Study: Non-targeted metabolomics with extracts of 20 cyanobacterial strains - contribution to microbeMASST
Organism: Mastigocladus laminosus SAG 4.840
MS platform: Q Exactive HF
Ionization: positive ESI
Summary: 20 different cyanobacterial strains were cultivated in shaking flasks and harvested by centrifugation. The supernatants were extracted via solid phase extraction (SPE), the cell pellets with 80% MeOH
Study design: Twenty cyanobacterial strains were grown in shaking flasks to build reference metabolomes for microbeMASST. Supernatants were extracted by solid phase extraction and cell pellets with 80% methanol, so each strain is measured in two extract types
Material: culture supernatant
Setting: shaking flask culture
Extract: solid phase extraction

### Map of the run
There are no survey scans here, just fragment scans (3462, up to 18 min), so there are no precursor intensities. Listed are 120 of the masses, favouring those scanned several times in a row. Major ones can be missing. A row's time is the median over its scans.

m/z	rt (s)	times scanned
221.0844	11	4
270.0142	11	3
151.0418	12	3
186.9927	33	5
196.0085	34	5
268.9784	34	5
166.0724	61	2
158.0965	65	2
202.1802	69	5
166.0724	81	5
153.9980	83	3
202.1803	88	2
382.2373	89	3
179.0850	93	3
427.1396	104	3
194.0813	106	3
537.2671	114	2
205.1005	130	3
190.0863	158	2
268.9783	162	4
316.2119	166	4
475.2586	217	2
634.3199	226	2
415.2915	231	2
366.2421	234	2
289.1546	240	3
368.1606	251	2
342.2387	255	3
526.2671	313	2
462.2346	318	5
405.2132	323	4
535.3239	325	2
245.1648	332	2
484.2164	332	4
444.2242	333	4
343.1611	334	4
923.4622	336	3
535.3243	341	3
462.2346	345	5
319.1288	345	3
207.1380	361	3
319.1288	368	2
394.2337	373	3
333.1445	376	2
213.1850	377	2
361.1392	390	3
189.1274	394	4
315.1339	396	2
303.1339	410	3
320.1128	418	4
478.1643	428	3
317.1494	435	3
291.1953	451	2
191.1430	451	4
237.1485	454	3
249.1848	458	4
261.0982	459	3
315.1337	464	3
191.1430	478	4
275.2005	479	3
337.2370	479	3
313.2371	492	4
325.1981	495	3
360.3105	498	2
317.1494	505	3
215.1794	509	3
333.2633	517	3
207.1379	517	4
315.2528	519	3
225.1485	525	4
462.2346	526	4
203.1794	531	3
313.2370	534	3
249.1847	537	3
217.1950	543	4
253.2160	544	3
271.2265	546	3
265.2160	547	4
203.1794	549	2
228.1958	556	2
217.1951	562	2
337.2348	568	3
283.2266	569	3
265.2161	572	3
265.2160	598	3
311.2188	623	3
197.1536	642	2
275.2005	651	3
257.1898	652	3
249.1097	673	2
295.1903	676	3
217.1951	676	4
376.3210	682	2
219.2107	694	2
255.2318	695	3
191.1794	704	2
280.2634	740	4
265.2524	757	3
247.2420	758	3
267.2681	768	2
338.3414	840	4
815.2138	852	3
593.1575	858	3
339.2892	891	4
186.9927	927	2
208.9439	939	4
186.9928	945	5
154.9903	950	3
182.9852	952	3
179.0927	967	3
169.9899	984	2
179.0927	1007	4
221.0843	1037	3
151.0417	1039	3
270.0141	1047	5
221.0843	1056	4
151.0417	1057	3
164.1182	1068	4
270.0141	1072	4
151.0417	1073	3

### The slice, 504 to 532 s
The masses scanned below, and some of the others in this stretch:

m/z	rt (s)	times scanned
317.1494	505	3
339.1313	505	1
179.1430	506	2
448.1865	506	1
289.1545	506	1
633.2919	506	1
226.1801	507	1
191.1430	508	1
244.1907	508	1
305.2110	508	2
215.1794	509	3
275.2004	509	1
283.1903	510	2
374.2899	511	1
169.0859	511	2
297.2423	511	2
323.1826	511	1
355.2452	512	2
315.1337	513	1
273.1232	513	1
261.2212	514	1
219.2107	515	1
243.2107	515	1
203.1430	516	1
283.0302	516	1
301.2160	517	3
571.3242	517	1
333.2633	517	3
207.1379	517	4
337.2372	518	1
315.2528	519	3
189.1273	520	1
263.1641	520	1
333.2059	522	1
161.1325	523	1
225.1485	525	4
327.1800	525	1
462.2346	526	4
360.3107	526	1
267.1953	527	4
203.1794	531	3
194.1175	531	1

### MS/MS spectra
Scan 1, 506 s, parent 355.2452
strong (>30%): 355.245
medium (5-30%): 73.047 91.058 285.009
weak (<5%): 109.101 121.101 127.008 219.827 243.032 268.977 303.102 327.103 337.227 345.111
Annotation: Reads as siloxane background ion.

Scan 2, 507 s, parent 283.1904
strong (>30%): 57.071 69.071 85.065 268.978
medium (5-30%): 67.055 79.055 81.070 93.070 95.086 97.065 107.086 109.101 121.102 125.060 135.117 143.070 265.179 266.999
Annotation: The ion is C16H27O4+.
Peaks:
143.070 C7H11O3+
135.117 C10H15+
125.060 C7H9O2+
121.102 C9H13+
109.101 C8H13+
107.086 C8H11+
97.065 C6H9O+
95.086 C7H11+
93.070 C7H9+
85.065 C5H9O+
81.070 C6H9+
79.055 C6H7+
69.071 C5H9+
67.055 C5H7+
57.071 C4H9+

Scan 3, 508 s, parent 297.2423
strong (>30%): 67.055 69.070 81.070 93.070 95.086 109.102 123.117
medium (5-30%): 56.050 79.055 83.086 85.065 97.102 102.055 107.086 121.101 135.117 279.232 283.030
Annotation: A weak lead: FA 18:1;O2, C18H34O4, [M+H-H2O]+.
Peaks:
279.232 C18H31O2+ loss of H2O
135.117 C10H15+
123.117 C9H15+
121.101 C9H13+
109.102 C8H13+
107.086 C8H11+
97.102 C7H13+
95.086 C7H11+
93.070 C7H9+
85.065 C5H9O+
83.086 C6H11+
81.070 C6H9+
79.055 C6H7+
69.070 C5H9+
67.055 C5H7+

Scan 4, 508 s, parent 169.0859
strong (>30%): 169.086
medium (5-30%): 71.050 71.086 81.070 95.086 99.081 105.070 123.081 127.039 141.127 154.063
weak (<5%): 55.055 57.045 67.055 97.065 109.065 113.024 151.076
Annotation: Ion C9H13O3+, likely [M+H]+ of C9H12O3; structure open.
Peaks:
169.086 precursor
154.063 C8H10O3+•
151.076 C9H11O2+ loss of H2O
127.039 C6H7O3+ loss of C3H6
123.081 C8H11O+ loss of CH2O2
113.024 C5H5O3+ loss of C4H8
109.065 C7H9O+ loss of C2H4O2
105.070 C8H9+ loss of CH2O2 + H2O
99.081 C6H11O+ loss of C3H2O2
97.065 C6H9O+ loss of C3H4O2
95.086 C7H11+ loss of C2H2O3
81.070 C6H9+ loss of C3H4O3
71.086 C5H11+ loss of C4H2O3
71.050 C4H7O+ loss of C5H6O2
67.055 C5H7+
55.055 C4H7+

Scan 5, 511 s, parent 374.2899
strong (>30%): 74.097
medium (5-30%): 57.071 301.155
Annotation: Best ion formula, uncertain: C20H40NO5+.
Peaks:
74.097 C4H12N+
57.071 C4H9+

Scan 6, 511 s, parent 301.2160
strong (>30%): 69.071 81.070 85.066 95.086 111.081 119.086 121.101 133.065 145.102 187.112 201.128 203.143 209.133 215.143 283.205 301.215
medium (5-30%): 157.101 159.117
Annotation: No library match. Ranked ion formulas (unconfirmed): C20H29O2+ 0.90. Under C20H29O2+: assigned product ions: 215.143 C15H19O+, 203.143 C14H19O+, 201.128 C14H17O+, 187.112 C13H15O+, 159.117 C12H15+, 157.101 C12H13+, 145.102 C11H13+, 133.065 C9H9O+, 121.101 C9H13+, 119.086 C9H11+, 111.081 C7H11O+, 95.086 C7H11+, 85.066 C5H9O+, 81.070 C6H9+, 69.071 C5H9+.

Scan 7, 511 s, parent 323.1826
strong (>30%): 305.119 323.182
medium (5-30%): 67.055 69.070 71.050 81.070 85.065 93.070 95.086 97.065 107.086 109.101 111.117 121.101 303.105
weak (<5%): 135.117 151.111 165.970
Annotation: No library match. No formula scored well. Fragments with one fitting formula: 135.117 C10H15+, 121.101 C9H13+, 111.117 C8H15+, 109.101 C8H13+, 107.086 C8H11+, 97.065 C6H9O+, 95.086 C7H11+, 93.070 C7H9+, 85.065 C5H9O+, 81.070 C6H9+, 71.050 C4H7O+, 69.070 C5H9+.

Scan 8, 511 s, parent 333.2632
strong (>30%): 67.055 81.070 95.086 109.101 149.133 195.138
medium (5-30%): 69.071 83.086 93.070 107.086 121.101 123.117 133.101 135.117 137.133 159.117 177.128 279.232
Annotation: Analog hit: FA 18:1;O2 | [M+H]+ | delta +18.0106 | +H2O. Ion formula C18H37O5+. Suggests water added: a hydrated form, or a less dehydrated ion of the same compound. The scaffold is a hypothesis.
Peaks:
279.232 C18H31O2+ loss of 3 H2O
177.128 C12H17O+
159.117 C12H15+
149.133 C11H17+
137.133 C10H17+
135.117 C10H15+
123.117 C9H15+
121.101 C9H13+
109.101 C8H13+
107.086 C8H11+
95.086 C7H11+
93.070 C7H9+
83.086 C6H11+
81.070 C6H9+
69.071 C5H9+
67.055 C5H7+

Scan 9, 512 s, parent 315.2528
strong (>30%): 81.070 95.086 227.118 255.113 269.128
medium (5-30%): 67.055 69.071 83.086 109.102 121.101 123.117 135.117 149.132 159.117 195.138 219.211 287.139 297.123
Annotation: The ion is C18H35O4+. Some main peaks are unassigned, so the spectrum may be mixed.

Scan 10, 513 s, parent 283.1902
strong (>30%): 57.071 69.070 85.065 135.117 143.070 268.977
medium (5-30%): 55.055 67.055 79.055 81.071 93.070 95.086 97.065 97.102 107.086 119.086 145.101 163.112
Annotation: The ion is C16H27O4+.
Peaks:
163.112 C11H15O+
145.101 C11H13+
143.070 C7H11O3+
135.117 C10H15+
119.086 C9H11+
107.086 C8H11+
97.102 C7H13+
97.065 C6H9O+
95.086 C7H11+
93.070 C7H9+
85.065 C5H9O+
81.071 C6H9+
79.055 C6H7+
69.070 C5H9+
67.055 C5H7+
57.071 C4H9+
55.055 C4H7+

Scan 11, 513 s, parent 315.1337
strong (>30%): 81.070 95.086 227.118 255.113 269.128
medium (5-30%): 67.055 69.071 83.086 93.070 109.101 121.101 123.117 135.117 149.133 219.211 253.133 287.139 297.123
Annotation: Ion C17H19N2O4+, likely [M+H]+ of C17H18N2O4; structure open. A better scan would help confirm this.
Candidates for C17H18N2O4 [M+H]+, with the chance of each:
C=CC1=C(C)C(=O)NC1=Cc1[nH]c(C=O)c(CCC(=O)O)c1C: 0.33
C=CC1=C(C)C(=Cc2[nH]c(C=O)c(CCC(=O)O)c2C)NC1=O: 0.18
none of these: 0.49
Peaks:
297.123 C17H17N2O3+ loss of H2O
269.128 C16H17N2O2+ loss of CH2O2
255.113 C15H15N2O2+ loss of C2H4O2
253.133 C16H17N2O+ loss of CH2O3
227.118 C14H15N2O+ loss of C3H4O3
135.117 C10H15+
123.117 C9H15+
121.101 C9H13+
109.101 C8H13+
95.086 C7H11+
93.070 C7H9+
83.086 C6H11+
81.070 C6H9+
69.071 C5H9+
67.055 C5H7+

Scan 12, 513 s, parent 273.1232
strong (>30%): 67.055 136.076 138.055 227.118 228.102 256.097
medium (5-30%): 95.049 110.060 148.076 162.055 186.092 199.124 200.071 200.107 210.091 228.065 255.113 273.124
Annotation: Ion C15H17N2O3+, likely [M+H]+ of C15H16N2O3; structure open.
Peaks:
273.124 precursor
256.097 C15H14NO3+ loss of NH3
255.113 C15H15N2O2+ loss of H2O
228.102 C14H14NO2+ loss of CH3NO
228.065 C13H10NO3+ loss of C2H7N
227.118 C14H15N2O+ loss of CH2O2
210.091 C14H12NO+ loss of CH5NO2
200.107 C13H14NO+ loss of C2H3NO2
200.071 C12H10NO2+ loss of C3H7NO
199.124 C13H15N2+ loss of C2H2O3
186.092 C12H12NO+ loss of C3H5NO2
162.055 C9H8NO2+
148.076 C9H10NO+
138.055 C7H8NO2+
136.076 C8H10NO+
110.060 C6H8NO+
95.049 C6H7O+
67.055 C5H7+

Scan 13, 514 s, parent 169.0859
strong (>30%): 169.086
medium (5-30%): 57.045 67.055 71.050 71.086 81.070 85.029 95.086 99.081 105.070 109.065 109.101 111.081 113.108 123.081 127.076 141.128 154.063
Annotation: Ion C9H13O3+, likely [M+H]+ of C9H12O3; structure open.
Candidates for C9H12O3 [M+H]+, with the chance of each:
Furfuryl butyrate, CCCC(=O)OCc1ccco1: 0.15
none of these: 0.85
Peaks:
169.086 precursor
154.063 C8H10O3+•
127.076 C7H11O2+ loss of C2H2O
123.081 C8H11O+ loss of CH2O2
111.081 C7H11O+ loss of C2H2O2
109.065 C7H9O+ loss of C2H4O2
105.070 C8H9+ loss of CH2O2 + H2O
99.081 C6H11O+ loss of C3H2O2
95.086 C7H11+ loss of C2H2O3
85.029 C4H5O2+ loss of C5H8O
81.070 C6H9+ loss of C3H4O3
71.086 C5H11+ loss of C4H2O3
71.050 C4H7O+ loss of C5H6O2
67.055 C5H7+

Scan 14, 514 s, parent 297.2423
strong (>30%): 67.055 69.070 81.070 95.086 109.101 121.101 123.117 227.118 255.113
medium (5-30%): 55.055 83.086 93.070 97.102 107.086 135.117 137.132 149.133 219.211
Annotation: A weak lead: FA 18:1;O2, C18H34O4, [M+H-H2O]+.
Peaks:
219.211 C16H27+ loss of C2H6O3
149.133 C11H17+
137.132 C10H17+
135.117 C10H15+
123.117 C9H15+
121.101 C9H13+
109.101 C8H13+
107.086 C8H11+
97.102 C7H13+
95.086 C7H11+
93.070 C7H9+
83.086 C6H11+
81.070 C6H9+
69.070 C5H9+
67.055 C5H7+
55.055 C4H7+

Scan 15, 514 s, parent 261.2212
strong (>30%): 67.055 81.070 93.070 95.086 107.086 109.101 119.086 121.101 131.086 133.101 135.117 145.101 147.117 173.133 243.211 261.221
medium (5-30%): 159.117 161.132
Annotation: A weak lead: FA 18:3, C18H30O2, [M+H-H2O]+.
Peaks:
261.221 precursor
243.211 C18H27+ loss of H2O
173.133 C13H17+ loss of C5H12O
161.132 C12H17+
159.117 C12H15+
147.117 C11H15+
145.101 C11H13+
135.117 C10H15+
133.101 C10H13+
131.086 C10H11+
121.101 C9H13+
119.086 C9H11+
109.101 C8H13+
107.086 C8H11+
95.086 C7H11+
93.070 C7H9+
81.070 C6H9+
67.055 C5H7+

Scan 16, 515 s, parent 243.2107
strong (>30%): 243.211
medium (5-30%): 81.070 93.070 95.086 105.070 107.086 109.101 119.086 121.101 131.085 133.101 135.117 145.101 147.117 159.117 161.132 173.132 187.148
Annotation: The ion is C18H27+.
Peaks:
243.211 precursor
187.148 C14H19+ loss of C4H8
173.132 C13H17+ loss of C5H10
161.132 C12H17+ loss of C6H10
159.117 C12H15+ loss of C6H12
147.117 C11H15+ loss of C7H12
145.101 C11H13+ loss of C7H14
135.117 C10H15+
133.101 C10H13+
131.085 C10H11+
121.101 C9H13+
119.086 C9H11+
109.101 C8H13+
107.086 C8H11+
105.070 C8H9+
95.086 C7H11+
93.070 C7H9+
81.070 C6H9+

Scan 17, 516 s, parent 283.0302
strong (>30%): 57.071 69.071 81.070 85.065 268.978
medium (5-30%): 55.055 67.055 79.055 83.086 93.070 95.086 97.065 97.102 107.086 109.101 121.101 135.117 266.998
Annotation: Reads as inorganic or metal-containing ion. A better scan would help confirm this.

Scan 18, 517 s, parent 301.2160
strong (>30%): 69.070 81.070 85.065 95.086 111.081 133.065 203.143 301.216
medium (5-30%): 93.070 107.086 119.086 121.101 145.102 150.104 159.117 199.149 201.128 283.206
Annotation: The ion is C20H29O2+.
Peaks:
301.216 precursor
283.206 C20H27O+ loss of H2O
203.143 C14H19O+ loss of C6H10O
201.128 C14H17O+
199.149 C15H19+
159.117 C12H15+
150.104 C10H14O+•
145.102 C11H13+
133.065 C9H9O+
121.101 C9H13+
119.086 C9H11+
111.081 C7H11O+
107.086 C8H11+
95.086 C7H11+
93.070 C7H9+
85.065 C5H9O+
81.070 C6H9+
69.070 C5H9+

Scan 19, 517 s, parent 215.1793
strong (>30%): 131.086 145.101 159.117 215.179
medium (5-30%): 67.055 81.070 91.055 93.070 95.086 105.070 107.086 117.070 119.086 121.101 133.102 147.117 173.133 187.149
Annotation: The ion is C16H23+.
Peaks:
215.179 precursor
187.149 C14H19+ loss of C2H4
173.133 C13H17+ loss of C3H6
159.117 C12H15+ loss of C4H8
147.117 C11H15+ loss of C5H8
145.101 C11H13+ loss of C5H10
133.102 C10H13+ loss of C6H10
131.086 C10H11+ loss of C6H12
121.101 C9H13+ loss of C7H10
119.086 C9H11+ loss of C7H12
117.070 C9H9+ loss of C7H14
107.086 C8H11+
105.070 C8H9+
95.086 C7H11+
93.070 C7H9+
91.055 C7H7+
81.070 C6H9+
67.055 C5H7+

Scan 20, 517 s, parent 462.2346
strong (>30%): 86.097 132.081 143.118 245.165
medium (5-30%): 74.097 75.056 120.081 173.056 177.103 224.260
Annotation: Best ion formula, uncertain: C22H32N5O6+.
Peaks:
245.165 C15H21N2O+
177.103 C10H13N2O+
173.056 C6H9N2O4+
143.118 C7H15N2O+
132.081 C9H10N+
120.081 C8H10N+
86.097 C5H12N+
75.056 C2H7N2O+
74.097 C4H12N+

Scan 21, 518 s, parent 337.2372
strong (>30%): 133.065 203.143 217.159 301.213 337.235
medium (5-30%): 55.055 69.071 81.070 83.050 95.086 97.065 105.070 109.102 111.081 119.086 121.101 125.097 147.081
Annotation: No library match. Ranked ion formulas (unconfirmed): C20H33O4+ 0.84. Under C20H33O4+: assigned product ions: 217.159 C15H21O+, 203.143 C14H19O+, 147.081 C10H11O+, 133.065 C9H9O+, 125.097 C8H13O+, 121.101 C9H13+, 119.086 C9H11+, 111.081 C7H11O+, 109.102 C8H13+, 105.070 C8H9+, 97.065 C6H9O+, 95.086 C7H11+, 83.050 C5H7O+, 81.070 C6H9+, 69.071 C5H9+, 55.055 C4H7+.

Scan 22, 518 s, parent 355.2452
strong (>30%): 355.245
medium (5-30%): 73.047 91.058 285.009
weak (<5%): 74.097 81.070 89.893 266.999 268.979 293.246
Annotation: The ion is C18H36NaO5+. Another ion of the same compound would help confirm this.

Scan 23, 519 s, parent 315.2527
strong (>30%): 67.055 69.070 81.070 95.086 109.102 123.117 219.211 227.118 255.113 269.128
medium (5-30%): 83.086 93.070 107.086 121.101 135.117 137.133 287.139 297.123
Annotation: The ion is C18H35O4+.
Peaks:
219.211 C16H27+
137.133 C10H17+
135.117 C10H15+
123.117 C9H15+
121.101 C9H13+
109.102 C8H13+
107.086 C8H11+
95.086 C7H11+
93.070 C7H9+
83.086 C6H11+
81.070 C6H9+
69.070 C5H9+
67.055 C5H7+

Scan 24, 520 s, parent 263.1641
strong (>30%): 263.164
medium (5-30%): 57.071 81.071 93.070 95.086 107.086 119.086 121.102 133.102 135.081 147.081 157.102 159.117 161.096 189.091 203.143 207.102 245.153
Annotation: The ion is C16H23O3+.
Peaks:
263.164 precursor
207.102 C12H15O3+ loss of C4H8
203.143 C14H19O+ loss of C2H4O2
189.091 C12H13O2+ loss of C4H10O
161.096 C11H13O+
159.117 C12H15+
157.102 C12H13+
147.081 C10H11O+
135.081 C9H11O+
133.102 C10H13+
121.102 C9H13+
119.086 C9H11+
107.086 C8H11+
95.086 C7H11+
93.070 C7H9+
81.071 C6H9+
57.071 C4H9+

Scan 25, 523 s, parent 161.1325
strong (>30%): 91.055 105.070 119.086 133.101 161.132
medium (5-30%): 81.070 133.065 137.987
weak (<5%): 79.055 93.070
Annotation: The ion is C12H17+.
Peaks:
161.132 precursor
133.101 C10H13+ loss of C2H4
119.086 C9H11+ loss of C3H6
105.070 C8H9+ loss of C4H8
93.070 C7H9+ loss of C5H8
91.055 C7H7+ loss of C5H10
81.070 C6H9+ loss of C6H8
79.055 C6H7+ loss of C6H10

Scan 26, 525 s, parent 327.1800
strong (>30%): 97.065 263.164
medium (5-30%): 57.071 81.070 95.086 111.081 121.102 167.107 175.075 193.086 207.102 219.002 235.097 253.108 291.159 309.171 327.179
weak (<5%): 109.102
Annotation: The ion is C17H27O6+.
Peaks:
327.179 precursor
309.171 C17H25O5+ loss of H2O
291.159 C17H23O4+ loss of 2 H2O
263.164 C16H23O3+ loss of CH2O2 + H2O
253.108 C13H17O5+ loss of C4H10O
207.102 C12H15O3+
193.086 C11H13O3+
175.075 C11H11O2+
167.107 C10H15O2+
121.102 C9H13+
111.081 C7H11O+
109.102 C8H13+
97.065 C6H9O+
95.086 C7H11+
81.070 C6H9+
57.071 C4H9+

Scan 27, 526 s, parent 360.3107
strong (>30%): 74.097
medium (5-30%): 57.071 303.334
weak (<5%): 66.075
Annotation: Best ion formula, uncertain: C20H42NO4+.
Peaks:
74.097 C4H12N+
57.071 C4H9+

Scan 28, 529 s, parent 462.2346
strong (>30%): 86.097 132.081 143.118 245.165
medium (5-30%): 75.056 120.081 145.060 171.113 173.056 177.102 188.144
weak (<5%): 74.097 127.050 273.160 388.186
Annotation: Best ion formula, uncertain: C22H32N5O6+.
Peaks:
273.160 C16H21N2O2+
245.165 C15H21N2O+
188.144 C13H18N+
177.102 C10H13N2O+
173.056 C6H9N2O4+
171.113 C8H15N2O2+
145.060 C5H9N2O3+
143.118 C7H15N2O+
132.081 C9H10N+
127.050 C5H7N2O2+
120.081 C8H10N+
86.097 C5H12N+
75.056 C2H7N2O+
74.097 C4H12N+

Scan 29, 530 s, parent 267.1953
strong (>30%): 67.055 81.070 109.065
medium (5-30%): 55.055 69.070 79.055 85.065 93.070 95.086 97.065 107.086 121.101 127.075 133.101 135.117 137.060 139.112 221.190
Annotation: The ion is C16H27O3+.
Peaks:
221.190 C15H25O+ loss of CH2O2
139.112 C9H15O+
137.060 C8H9O2+
135.117 C10H15+
133.101 C10H13+
127.075 C7H11O2+
121.101 C9H13+
109.065 C7H9O+
107.086 C8H11+
97.065 C6H9O+
95.086 C7H11+
93.070 C7H9+
85.065 C5H9O+
81.070 C6H9+
79.055 C6H7+
69.070 C5H9+
67.055 C5H7+
55.055 C4H7+

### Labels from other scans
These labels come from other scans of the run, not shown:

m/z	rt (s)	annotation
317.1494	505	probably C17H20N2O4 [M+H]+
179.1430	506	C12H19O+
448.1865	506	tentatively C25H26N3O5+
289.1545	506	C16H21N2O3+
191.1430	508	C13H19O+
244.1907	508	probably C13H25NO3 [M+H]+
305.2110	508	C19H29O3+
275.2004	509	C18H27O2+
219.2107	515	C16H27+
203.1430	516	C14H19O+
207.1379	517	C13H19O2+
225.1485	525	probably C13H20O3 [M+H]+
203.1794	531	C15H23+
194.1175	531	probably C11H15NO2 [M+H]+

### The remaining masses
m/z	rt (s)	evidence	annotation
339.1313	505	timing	probably [M+Na]+ of the molecule that gives 317.1494 (C17H20N2O4)
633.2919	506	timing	probably [2M+H]+ of the molecule that gives 317.1494 (C17H20N2O4)
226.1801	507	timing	probably [M+H-H2O]+ of the molecule that gives 244.1907 (C13H25NO3)
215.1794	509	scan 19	C16H23+
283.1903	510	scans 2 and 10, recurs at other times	C16H27O4+ (perhaps background, or a peak's tail)
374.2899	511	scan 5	tentatively C20H40NO5+
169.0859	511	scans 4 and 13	probably C9H12O3 [M+H]+
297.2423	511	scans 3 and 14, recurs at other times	tentatively FA 18:1;O2, C18H34O4 [M+H-H2O]+ (perhaps background, or a peak's tail)
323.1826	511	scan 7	unknown
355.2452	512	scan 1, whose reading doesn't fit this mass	unknown
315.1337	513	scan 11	probably C17H18N2O4 [M+H]+
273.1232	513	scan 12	probably C15H16N2O3 [M+H]+
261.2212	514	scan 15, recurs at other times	tentatively FA 18:3, C18H30O2 [M+H-H2O]+ (perhaps background, or a peak's tail)
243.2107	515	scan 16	C18H27+
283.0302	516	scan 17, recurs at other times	probably an inorganic or metal-containing ion (perhaps background, or a peak's tail)
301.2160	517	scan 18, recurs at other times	C20H29O2+ (perhaps background, or a peak's tail)
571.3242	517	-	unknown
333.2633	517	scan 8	C18H37O5+
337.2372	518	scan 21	unknown
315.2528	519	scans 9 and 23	probably C18H35O4+ (the spectrum may be mixed)
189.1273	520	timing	probably [M+H-2H2O]+ of the molecule that gives 225.1485 (C13H20O3)
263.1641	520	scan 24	C16H23O3+
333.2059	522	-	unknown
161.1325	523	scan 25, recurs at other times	C12H17+ (perhaps background, or a peak's tail)
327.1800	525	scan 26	C17H27O6+
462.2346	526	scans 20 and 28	tentatively C22H32N5O6+
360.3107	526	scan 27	tentatively C20H42NO4+
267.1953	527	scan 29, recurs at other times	C16H27O3+ (perhaps background, or a peak's tail)

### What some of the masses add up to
- At 505 s, 3 masses probably come from one molecule, C17H20N2O4: 317.1494 [M+H]+, 339.1313 [M+Na]+ and 633.2919 [2M+H]+.
- At 508 s, 2 masses probably come from one molecule, C13H25NO3: 244.1907 [M+H]+ and 226.1801 [M+H-H2O]+.
- At 525 s, 2 masses probably come from one molecule, C13H20O3: 225.1485 [M+H]+ and 189.1273 [M+H-2H2O]+.